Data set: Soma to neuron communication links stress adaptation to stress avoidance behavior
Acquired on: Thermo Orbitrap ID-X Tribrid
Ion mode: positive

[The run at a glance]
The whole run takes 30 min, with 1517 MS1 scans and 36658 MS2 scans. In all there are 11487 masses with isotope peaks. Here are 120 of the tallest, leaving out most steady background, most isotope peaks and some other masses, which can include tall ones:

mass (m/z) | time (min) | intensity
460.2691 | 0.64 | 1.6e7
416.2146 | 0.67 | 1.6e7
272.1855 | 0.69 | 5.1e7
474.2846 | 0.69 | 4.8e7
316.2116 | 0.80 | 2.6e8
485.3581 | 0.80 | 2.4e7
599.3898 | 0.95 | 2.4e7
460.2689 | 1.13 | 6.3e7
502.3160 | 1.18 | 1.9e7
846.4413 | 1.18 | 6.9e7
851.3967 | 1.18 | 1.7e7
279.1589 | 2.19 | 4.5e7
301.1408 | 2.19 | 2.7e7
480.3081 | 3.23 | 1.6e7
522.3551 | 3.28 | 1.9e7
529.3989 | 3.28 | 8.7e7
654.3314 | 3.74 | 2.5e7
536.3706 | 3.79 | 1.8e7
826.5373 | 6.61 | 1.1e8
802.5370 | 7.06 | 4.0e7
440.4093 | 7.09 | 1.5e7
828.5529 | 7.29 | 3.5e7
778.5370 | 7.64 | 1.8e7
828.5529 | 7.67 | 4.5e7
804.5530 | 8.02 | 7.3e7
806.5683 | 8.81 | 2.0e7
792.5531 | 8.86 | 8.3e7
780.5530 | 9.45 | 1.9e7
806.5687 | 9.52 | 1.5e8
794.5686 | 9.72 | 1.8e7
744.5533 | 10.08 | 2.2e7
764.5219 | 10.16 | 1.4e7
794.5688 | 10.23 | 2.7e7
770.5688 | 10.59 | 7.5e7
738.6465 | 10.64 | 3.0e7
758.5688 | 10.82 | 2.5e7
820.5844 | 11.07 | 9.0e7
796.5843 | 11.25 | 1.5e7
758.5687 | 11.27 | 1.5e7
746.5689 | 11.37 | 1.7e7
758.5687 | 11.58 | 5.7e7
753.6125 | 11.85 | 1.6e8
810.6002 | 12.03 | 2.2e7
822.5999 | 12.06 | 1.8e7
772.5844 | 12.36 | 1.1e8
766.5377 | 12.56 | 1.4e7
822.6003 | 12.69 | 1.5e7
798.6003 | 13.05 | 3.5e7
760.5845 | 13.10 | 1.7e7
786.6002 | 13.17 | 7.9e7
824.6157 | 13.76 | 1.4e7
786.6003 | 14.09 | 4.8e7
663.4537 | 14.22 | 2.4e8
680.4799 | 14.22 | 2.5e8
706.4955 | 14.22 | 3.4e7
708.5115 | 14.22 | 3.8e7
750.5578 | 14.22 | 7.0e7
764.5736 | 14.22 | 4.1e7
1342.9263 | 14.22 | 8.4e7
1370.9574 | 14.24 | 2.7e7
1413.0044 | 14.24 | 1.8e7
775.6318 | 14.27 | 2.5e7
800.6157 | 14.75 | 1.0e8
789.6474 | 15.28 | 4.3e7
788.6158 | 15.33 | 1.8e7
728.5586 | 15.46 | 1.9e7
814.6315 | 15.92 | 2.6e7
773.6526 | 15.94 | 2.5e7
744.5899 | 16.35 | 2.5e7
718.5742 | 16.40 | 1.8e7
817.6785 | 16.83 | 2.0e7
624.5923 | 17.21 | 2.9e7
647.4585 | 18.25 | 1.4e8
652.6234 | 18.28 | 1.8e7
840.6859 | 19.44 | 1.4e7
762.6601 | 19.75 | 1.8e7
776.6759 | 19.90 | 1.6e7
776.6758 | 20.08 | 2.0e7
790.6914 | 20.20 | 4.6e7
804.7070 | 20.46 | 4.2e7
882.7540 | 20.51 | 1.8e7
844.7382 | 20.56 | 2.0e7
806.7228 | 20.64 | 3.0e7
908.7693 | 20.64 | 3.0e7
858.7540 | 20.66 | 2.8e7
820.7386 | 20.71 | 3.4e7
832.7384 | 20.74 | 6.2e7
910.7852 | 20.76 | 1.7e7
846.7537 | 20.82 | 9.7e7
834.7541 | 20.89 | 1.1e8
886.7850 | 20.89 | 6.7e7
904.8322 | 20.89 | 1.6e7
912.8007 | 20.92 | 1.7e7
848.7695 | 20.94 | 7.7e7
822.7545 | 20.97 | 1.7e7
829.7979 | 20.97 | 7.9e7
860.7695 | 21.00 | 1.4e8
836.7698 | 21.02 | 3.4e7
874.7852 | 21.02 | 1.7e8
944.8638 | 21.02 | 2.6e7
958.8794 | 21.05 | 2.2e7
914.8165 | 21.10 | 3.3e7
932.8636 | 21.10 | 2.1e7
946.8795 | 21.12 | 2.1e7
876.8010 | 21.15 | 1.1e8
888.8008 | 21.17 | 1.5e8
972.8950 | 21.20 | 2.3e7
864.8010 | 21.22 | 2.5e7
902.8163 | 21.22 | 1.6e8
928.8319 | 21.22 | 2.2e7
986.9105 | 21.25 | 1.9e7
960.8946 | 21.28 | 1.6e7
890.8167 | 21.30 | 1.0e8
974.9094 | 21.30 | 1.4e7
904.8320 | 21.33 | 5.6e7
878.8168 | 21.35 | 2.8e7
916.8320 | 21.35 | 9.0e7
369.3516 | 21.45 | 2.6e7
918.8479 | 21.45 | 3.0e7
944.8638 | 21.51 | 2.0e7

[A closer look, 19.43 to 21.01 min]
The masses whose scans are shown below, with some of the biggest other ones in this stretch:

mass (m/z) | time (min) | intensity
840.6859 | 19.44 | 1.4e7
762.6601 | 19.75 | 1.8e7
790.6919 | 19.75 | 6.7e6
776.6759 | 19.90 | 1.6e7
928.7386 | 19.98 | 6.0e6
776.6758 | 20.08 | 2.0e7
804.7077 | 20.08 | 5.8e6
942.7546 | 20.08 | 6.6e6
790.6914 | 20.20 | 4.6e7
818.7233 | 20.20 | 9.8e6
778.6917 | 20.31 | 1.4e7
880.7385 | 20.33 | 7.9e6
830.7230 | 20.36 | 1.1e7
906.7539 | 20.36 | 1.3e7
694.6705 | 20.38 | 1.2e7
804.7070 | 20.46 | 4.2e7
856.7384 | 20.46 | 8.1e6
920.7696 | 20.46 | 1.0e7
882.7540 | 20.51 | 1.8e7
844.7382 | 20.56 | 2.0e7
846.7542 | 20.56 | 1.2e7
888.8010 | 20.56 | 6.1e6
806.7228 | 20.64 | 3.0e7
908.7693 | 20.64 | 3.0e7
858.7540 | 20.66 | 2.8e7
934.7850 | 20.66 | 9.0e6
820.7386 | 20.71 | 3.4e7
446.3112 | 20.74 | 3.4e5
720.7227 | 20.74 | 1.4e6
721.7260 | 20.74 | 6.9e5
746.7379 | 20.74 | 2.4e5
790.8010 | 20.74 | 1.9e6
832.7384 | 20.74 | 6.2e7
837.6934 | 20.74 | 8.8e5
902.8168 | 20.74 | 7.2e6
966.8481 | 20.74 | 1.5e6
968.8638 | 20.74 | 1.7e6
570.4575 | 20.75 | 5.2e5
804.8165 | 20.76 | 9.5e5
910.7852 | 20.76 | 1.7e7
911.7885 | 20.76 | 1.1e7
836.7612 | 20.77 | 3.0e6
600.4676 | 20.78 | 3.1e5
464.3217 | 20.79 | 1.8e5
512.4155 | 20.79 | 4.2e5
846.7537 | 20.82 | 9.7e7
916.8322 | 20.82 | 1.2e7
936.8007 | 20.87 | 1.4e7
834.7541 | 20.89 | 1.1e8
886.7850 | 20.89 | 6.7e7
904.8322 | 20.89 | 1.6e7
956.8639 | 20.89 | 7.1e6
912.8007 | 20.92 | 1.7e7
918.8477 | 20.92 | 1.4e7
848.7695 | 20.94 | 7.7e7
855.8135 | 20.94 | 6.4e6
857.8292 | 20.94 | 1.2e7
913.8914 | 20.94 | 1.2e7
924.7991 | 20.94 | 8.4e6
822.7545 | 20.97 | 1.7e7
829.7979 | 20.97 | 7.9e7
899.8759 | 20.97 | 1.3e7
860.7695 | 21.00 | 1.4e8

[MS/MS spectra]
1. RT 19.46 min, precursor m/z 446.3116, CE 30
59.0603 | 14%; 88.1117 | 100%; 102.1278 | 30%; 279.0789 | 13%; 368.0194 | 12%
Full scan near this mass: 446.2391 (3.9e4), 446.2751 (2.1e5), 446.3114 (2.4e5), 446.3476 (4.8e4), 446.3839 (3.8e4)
Best ion formula, uncertain: C23H44NO7+. A better scan would help confirm this. Estimated probability 0.72. The spectrum may be mixed.
Assigned peaks: 102.1278 = C6H16N+ | 88.1117 = C5H14N+

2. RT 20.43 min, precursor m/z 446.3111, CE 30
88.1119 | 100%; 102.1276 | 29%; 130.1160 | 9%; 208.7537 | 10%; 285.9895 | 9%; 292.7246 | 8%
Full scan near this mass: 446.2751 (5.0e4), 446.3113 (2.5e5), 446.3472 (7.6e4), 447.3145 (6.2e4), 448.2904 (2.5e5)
Candidate ion formulas, none certain: C23H44NO7+, score 0.59. Assuming C23H44NO7+: fragment formulas: 102.1276 C6H16N+, 88.1119 C5H14N+.

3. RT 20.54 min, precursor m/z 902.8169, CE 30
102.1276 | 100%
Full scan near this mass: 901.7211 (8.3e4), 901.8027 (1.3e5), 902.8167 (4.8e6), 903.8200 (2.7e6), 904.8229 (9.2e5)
Composition C57H108NO6+; not identified further. Estimated probability 0.99.

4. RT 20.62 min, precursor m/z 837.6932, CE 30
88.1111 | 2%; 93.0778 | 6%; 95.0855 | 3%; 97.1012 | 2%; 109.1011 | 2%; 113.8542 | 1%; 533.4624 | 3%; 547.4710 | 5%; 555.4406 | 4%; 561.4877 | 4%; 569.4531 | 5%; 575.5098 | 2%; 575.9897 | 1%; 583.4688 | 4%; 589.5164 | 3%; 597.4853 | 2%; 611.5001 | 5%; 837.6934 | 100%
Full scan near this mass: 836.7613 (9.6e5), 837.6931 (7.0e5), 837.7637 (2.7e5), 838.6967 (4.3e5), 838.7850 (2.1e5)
Composition C52H94NaO6+; not identified further. Estimated probability 0.96.
Assigned peaks: 837.6934 = C52H94NaO6+ (precursor) | 611.5001 = C38H68NaO4+ | 583.4688 = C36H64NaO4+ | 569.4531 = C35H62NaO4+ | 561.4877 = C36H65O4+ | 555.4406 = C36H59O4+ | 547.4710 = C35H63O4+ | 109.1011 = C8H13+ | 97.1012 = C7H13+ | 95.0855 = C7H11+

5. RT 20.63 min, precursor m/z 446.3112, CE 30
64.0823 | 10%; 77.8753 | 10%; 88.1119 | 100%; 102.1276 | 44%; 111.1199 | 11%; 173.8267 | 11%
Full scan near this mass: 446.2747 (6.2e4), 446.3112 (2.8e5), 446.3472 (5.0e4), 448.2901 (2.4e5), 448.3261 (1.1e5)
Candidate ion formulas, none certain: C23H44NO7+, score 0.38. Fragments with one fitting formula: 102.1276 C6H16N+, 88.1119 C5H14N+.

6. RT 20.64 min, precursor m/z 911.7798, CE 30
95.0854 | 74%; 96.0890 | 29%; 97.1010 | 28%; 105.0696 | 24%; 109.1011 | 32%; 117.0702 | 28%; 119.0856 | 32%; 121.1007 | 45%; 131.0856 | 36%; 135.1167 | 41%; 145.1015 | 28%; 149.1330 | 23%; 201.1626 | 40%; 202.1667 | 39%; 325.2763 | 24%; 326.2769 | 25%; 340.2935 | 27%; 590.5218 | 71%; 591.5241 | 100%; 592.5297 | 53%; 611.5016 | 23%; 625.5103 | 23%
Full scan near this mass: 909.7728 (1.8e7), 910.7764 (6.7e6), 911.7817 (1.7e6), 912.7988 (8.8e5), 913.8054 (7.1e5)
Composition C57H103N2O6+; not identified further. Another ion of the same compound would help confirm this. Estimated probability 0.98.
Assigned peaks: 611.5016 = C40H67O4+ | 592.5297 = C37H70NO4+ | 591.5241 = C40H67N2O+ | 325.2763 = C23H35N+• | 201.1626 = C15H21+ | 149.1330 = C11H17+ | 145.1015 = C11H13+ | 135.1167 = C10H15+ | 131.0856 = C10H11+ | 121.1007 = C9H13+ | 119.0856 = C9H11+ | 117.0702 = C9H9+ | 109.1011 = C8H13+ | 105.0696 = C8H9+ | 97.1010 = C7H13+ | 95.0854 = C7H11+

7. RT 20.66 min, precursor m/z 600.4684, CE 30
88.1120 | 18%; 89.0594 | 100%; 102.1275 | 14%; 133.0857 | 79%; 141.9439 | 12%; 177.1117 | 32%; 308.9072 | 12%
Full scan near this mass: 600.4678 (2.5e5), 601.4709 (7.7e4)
[M+NH4]+ of C30H62O10; probably Polidocanol, CCCCCCCCCCCCOCCOCCOCCOCCOCCOCCOCCOCCOCCO or a near isomer. Estimated probability 0.85. Class: Organooxygen compounds.
Assigned peaks: 177.1117 = C8H17O4+ | 133.0857 = C6H13O3+ | 89.0594 = C4H9O2+

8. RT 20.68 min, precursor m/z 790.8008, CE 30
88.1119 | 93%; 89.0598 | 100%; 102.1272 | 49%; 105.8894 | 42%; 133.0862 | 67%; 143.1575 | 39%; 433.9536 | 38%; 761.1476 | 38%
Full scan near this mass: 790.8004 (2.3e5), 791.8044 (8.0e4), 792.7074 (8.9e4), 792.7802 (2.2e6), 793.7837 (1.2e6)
Tentatively the lipid Cer 52:0;O3 (C52H105NO4, [M+H-H2O]+). Estimated probability 0.52.
Assigned peaks: 102.1272 = C6H16N+ | 88.1119 = C5H14N+

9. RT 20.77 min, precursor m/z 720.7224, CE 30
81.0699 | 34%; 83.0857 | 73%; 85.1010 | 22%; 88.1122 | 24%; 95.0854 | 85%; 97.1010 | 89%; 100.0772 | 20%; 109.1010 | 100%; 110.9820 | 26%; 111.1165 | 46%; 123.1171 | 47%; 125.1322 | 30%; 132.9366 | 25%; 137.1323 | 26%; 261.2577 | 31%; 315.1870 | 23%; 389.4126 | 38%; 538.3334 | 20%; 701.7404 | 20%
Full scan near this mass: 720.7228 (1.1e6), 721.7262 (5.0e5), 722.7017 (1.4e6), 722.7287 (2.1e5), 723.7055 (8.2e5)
Best ion formula, uncertain: C47H94NO3+. Estimated probability 0.57.
Assigned peaks: 389.4126 = C28H53+ | 261.2577 = C19H33+ | 137.1323 = C10H17+ | 125.1322 = C9H17+ | 123.1171 = C9H15+ | 111.1165 = C8H15+ | 109.1010 = C8H13+ | 97.1010 = C7H13+ | 95.0854 = C7H11+ | 85.1010 = C6H13+ | 83.0857 = C6H11+ | 81.0699 = C6H9+

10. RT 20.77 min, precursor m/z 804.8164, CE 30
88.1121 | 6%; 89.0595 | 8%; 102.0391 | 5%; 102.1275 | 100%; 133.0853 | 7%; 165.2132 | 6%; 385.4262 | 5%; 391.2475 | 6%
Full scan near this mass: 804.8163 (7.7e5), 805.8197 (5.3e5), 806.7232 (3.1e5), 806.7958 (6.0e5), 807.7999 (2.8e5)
Fragments with one fitting formula: 133.0853 C6H13O3+, 102.1275 C6H16N+, 89.0595 C4H9O2+, 88.1121 C5H14N+.

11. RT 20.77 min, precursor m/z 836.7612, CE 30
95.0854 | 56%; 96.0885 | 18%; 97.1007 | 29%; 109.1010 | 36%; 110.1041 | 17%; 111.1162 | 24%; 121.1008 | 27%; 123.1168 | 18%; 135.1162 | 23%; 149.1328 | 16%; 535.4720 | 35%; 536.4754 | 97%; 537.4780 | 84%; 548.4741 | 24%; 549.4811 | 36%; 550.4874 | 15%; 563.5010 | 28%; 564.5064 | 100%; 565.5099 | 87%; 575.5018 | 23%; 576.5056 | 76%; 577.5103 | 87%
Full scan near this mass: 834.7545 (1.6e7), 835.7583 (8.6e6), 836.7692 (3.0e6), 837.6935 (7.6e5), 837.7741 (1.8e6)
Best ion formula, uncertain: C52H100NO6+. What was isolated is the M+2 isotope of that ion.

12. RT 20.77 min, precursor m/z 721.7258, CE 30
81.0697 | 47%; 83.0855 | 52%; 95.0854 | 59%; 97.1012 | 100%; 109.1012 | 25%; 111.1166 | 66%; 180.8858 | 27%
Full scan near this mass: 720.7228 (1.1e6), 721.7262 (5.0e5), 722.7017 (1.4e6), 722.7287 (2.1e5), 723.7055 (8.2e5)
Likely formula C47H90O3 ([M+NH4]+, ion C47H94NO3+). What was isolated is the M+1 isotope of that ion. Estimated probability 0.73.

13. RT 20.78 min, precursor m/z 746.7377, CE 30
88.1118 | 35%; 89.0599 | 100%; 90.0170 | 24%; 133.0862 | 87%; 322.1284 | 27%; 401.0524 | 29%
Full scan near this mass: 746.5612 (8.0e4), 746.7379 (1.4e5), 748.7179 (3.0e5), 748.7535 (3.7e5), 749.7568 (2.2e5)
Best ion formula, uncertain: C49H96NO3+. Estimated probability 0.75.
Assigned peaks: 88.1118 = C5H14N+

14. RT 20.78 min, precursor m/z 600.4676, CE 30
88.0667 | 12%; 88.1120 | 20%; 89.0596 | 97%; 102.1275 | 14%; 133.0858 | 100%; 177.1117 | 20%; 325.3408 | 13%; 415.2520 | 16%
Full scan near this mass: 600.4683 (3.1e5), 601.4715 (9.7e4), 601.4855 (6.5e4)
Tentatively Polidocanol, CCCCCCCCCCCCOCCOCCOCCOCCOCCOCCOCCOCCOCCO or a related isomer (C30H62O10, [M+NH4]+). Estimated probability 0.70.
Assigned peaks: 415.2520 = C18H39O10+ | 177.1117 = C8H17O4+ | 133.0858 = C6H13O3+ | 89.0596 = C4H9O2+

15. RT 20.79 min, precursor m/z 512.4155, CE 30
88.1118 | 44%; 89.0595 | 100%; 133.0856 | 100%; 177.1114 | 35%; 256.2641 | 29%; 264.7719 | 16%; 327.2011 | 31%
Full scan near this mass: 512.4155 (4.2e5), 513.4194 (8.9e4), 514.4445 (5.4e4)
Composition C26H58NO8+; not identified further. Estimated probability 0.99.
Assigned peaks: 327.2011 = C14H31O8+ | 177.1114 = C8H17O4+ | 133.0856 = C6H13O3+ | 89.0595 = C4H9O2+

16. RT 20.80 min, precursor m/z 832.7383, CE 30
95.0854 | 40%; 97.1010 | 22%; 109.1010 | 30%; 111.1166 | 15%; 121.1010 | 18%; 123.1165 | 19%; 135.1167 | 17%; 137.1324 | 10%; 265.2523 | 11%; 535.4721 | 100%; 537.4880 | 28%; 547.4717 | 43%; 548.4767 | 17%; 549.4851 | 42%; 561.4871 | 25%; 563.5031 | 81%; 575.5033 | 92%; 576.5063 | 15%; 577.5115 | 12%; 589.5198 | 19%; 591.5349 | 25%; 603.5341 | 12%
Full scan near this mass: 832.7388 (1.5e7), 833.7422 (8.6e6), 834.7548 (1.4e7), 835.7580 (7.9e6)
triacylglycerol; TG 49:3; C52H94O6; [M+NH4]+.
Assigned peaks: 603.5341 = C39H71O4+ | 591.5349 = C38H71O4+ | 575.5033 = C37H67O4+ | 563.5031 = C36H67O4+ | 561.4871 = C36H65O4+ | 547.4717 = C35H63O4+ | 537.4880 = C34H65O4+ | 535.4721 = C34H63O4+ | 265.2523 = C18H33O+ | 137.1324 = C10H17+ | 135.1167 = C10H15+ | 123.1165 = C9H15+ | 121.1010 = C9H13+ | 111.1166 = C8H15+ | 109.1010 = C8H13+ | 97.1010 = C7H13+ | 95.0854 = C7H11+

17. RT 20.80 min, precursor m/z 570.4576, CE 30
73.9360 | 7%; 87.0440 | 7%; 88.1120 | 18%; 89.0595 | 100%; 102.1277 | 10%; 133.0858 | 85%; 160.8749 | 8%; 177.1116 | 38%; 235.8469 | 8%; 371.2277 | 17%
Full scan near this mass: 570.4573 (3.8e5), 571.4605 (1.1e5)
Likely formula C29H60O9 ([M+NH4]+, ion C29H64NO9+). Estimated probability 0.94.
Assigned peaks: 371.2277 = C16H35O9+ | 177.1116 = C8H17O4+ | 133.0858 = C6H13O3+ | 89.0595 = C4H9O2+ | 87.0440 = C4H7O2+
Possible structures for C29H60O9 [M+NH4]+ (probability): CCCCCCCCCCCC(C)OCCOCCOCCOCCOCCOCCOCCOCCO, p=26% | CCCCCCCCCCCCCOCCOCCOCCOCCOCCOCCOCCOCCO, p=14% | CCCCCCCCCCC(CC)OCCOCCOCCOCCOCCOCCOCCOCCO (in silico), p=4% | CCCCCCC(CCCCCC)OCCOCCOCCOCCOCCOCCOCCOCCO (in silico), p=3% | none of these, p=53%

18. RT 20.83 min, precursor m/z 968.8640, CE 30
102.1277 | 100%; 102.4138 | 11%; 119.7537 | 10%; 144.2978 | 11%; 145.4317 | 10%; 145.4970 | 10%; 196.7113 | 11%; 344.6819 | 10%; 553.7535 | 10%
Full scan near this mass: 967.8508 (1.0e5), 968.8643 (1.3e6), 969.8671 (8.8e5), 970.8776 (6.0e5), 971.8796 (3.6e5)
Best ion formula, uncertain: C62H114NO6+. Estimated probability 0.85.

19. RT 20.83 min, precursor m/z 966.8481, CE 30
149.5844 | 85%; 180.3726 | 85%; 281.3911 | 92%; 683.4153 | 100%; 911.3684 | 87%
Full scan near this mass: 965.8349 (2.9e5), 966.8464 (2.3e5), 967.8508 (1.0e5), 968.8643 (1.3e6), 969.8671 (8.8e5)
Best ion formula, uncertain: C62H112NO6+. A better scan would help confirm this. Much of the strong signal is not assigned to this ion.

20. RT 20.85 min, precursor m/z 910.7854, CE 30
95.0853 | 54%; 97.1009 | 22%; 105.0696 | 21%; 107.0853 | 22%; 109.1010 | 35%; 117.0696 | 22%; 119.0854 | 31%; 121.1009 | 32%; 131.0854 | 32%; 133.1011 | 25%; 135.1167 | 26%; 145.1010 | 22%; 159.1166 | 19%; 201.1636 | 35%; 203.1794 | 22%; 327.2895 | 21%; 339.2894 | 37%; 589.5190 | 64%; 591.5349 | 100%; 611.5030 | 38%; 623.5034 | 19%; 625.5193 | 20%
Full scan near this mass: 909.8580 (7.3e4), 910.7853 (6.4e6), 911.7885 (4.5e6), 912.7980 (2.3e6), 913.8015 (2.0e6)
Lipid: TG 55:6 (C58H100O6, [M+NH4]+).
Assigned peaks: 625.5193 = C41H69O4+ | 623.5034 = C41H67O4+ | 611.5030 = C40H67O4+ | 591.5349 = C38H71O4+ | 589.5190 = C38H69O4+ | 339.2894 = C21H39O3+ | 327.2895 = C20H39O3+ | 203.1794 = C15H23+ | 201.1636 = C15H21+ | 159.1166 = C12H15+ | 145.1010 = C11H13+ | 135.1167 = C10H15+ | 133.1011 = C10H13+ | 131.0854 = C10H11+ | 121.1009 = C9H13+ | 119.0854 = C9H11+ | 117.0696 = C9H9+ | 109.1010 = C8H13+ | 107.0853 = C8H11+ | 105.0696 = C8H9+ | 97.1009 = C7H13+ | 95.0853 = C7H11+

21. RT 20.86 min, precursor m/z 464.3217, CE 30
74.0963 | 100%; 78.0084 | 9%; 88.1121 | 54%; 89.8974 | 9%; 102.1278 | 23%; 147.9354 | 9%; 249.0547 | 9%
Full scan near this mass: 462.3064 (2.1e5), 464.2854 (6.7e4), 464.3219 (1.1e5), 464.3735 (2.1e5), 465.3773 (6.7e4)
Candidate ion formulas, none certain: C23H46NO8+, score 0.79. Fragments with one fitting formula: 102.1278 C6H16N+, 88.1121 C5H14N+, 74.0963 C4H12N+. The spectrum may be mixed.

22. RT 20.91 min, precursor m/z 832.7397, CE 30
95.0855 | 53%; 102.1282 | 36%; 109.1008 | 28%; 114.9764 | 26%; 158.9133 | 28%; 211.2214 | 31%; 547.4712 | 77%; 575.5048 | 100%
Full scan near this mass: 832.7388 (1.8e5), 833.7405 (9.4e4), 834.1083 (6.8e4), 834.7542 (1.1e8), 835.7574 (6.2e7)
Best ion formula, uncertain: C52H98NO6+. Estimated probability 0.69.
Assigned peaks: 547.4712 = C35H63O4+ | 109.1008 = C8H13+ | 95.0855 = C7H11+

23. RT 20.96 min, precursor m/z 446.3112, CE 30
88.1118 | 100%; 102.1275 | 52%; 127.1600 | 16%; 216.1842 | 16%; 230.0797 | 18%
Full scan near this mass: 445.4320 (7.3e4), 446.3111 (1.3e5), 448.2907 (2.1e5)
Fragments with one fitting formula: 102.1275 C6H16N+, 88.1118 C5H14N+.

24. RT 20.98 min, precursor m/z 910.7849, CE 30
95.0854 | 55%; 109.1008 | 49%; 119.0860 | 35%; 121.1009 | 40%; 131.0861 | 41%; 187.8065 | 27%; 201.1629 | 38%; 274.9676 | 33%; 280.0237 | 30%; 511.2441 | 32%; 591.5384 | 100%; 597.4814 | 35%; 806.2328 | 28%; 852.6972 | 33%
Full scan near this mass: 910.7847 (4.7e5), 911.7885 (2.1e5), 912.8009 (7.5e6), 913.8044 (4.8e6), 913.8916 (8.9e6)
Composition C58H104NO6+; not identified further.

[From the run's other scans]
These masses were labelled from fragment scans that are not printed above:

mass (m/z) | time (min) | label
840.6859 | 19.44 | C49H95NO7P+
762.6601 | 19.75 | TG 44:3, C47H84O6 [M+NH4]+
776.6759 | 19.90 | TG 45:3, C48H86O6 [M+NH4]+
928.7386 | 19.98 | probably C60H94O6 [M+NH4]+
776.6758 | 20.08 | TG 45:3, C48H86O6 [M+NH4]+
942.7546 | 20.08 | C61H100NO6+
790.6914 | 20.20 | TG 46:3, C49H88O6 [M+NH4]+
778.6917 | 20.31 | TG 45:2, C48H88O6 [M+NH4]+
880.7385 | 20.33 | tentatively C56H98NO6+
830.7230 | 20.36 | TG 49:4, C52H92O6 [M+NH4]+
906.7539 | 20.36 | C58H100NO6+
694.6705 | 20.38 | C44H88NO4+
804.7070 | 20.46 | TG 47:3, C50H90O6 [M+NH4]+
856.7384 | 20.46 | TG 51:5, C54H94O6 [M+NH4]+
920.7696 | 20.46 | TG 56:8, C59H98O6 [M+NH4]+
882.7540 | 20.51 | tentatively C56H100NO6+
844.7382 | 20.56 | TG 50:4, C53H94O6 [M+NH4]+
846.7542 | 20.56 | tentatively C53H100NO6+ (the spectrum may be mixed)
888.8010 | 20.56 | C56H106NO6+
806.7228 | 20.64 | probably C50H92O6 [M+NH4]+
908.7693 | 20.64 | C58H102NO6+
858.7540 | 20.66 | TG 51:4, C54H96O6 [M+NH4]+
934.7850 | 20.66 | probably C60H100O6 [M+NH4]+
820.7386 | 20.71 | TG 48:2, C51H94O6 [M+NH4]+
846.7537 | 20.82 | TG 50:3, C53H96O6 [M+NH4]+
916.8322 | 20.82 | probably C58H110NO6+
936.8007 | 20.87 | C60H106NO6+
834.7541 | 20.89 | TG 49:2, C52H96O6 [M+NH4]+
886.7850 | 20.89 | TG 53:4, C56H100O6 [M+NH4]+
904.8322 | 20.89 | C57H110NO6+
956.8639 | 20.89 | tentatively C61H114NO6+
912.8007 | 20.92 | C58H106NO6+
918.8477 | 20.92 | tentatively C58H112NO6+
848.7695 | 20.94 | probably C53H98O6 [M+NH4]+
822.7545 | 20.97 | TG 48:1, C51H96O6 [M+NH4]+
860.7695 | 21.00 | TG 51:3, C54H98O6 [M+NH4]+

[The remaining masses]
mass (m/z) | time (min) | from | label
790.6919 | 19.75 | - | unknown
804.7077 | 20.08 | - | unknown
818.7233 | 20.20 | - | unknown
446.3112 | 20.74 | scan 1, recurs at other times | tentatively C23H44NO7+ (the spectrum may be mixed) (perhaps background, or a peak's tail)
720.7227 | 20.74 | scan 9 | tentatively C47H94NO3+
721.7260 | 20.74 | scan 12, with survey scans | probably an isotope peak of 720.7227
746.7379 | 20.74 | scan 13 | tentatively C49H96NO3+
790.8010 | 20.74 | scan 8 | tentatively Cer 52:0;O3, C52H105NO4 [M+H-H2O]+
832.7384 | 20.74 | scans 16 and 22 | TG 49:3, C52H94O6 [M+NH4]+
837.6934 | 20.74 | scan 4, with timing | probably [M+Na]+ of the molecule that gives 832.7384 (TG 49:3)
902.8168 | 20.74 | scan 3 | C57H108NO6+
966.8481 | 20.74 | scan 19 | tentatively C62H112NO6+ (the spectrum may be mixed)
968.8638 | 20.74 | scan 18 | tentatively C62H114NO6+
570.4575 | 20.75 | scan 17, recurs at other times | probably C29H60O9 [M+NH4]+ (perhaps background, or a peak's tail)
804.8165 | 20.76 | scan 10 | unknown
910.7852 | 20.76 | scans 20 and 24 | TG 55:6, C58H100O6 [M+NH4]+
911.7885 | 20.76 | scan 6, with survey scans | probably an isotope peak of 910.7852, and not the ion that its scan alone suggests
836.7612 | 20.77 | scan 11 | perhaps an isotope peak of C52H100NO6+
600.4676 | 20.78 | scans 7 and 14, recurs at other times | likely Polidocanol or an isomer, C30H62O10 [M+NH4]+, usually a lab contaminant (perhaps background, or a peak's tail)
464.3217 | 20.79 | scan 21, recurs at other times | unknown (perhaps background, or a peak's tail)
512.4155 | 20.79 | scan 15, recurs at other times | C26H58NO8+ (perhaps background, or a peak's tail)
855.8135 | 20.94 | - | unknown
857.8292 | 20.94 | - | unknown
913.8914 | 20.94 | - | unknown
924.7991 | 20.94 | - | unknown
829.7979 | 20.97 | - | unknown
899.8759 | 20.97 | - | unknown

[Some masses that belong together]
- At 20.74 min, 2 masses probably come from one molecule, TG 49:3 (C52H94O6): 832.7384 [M+NH4]+ and 837.6934 [M+Na]+.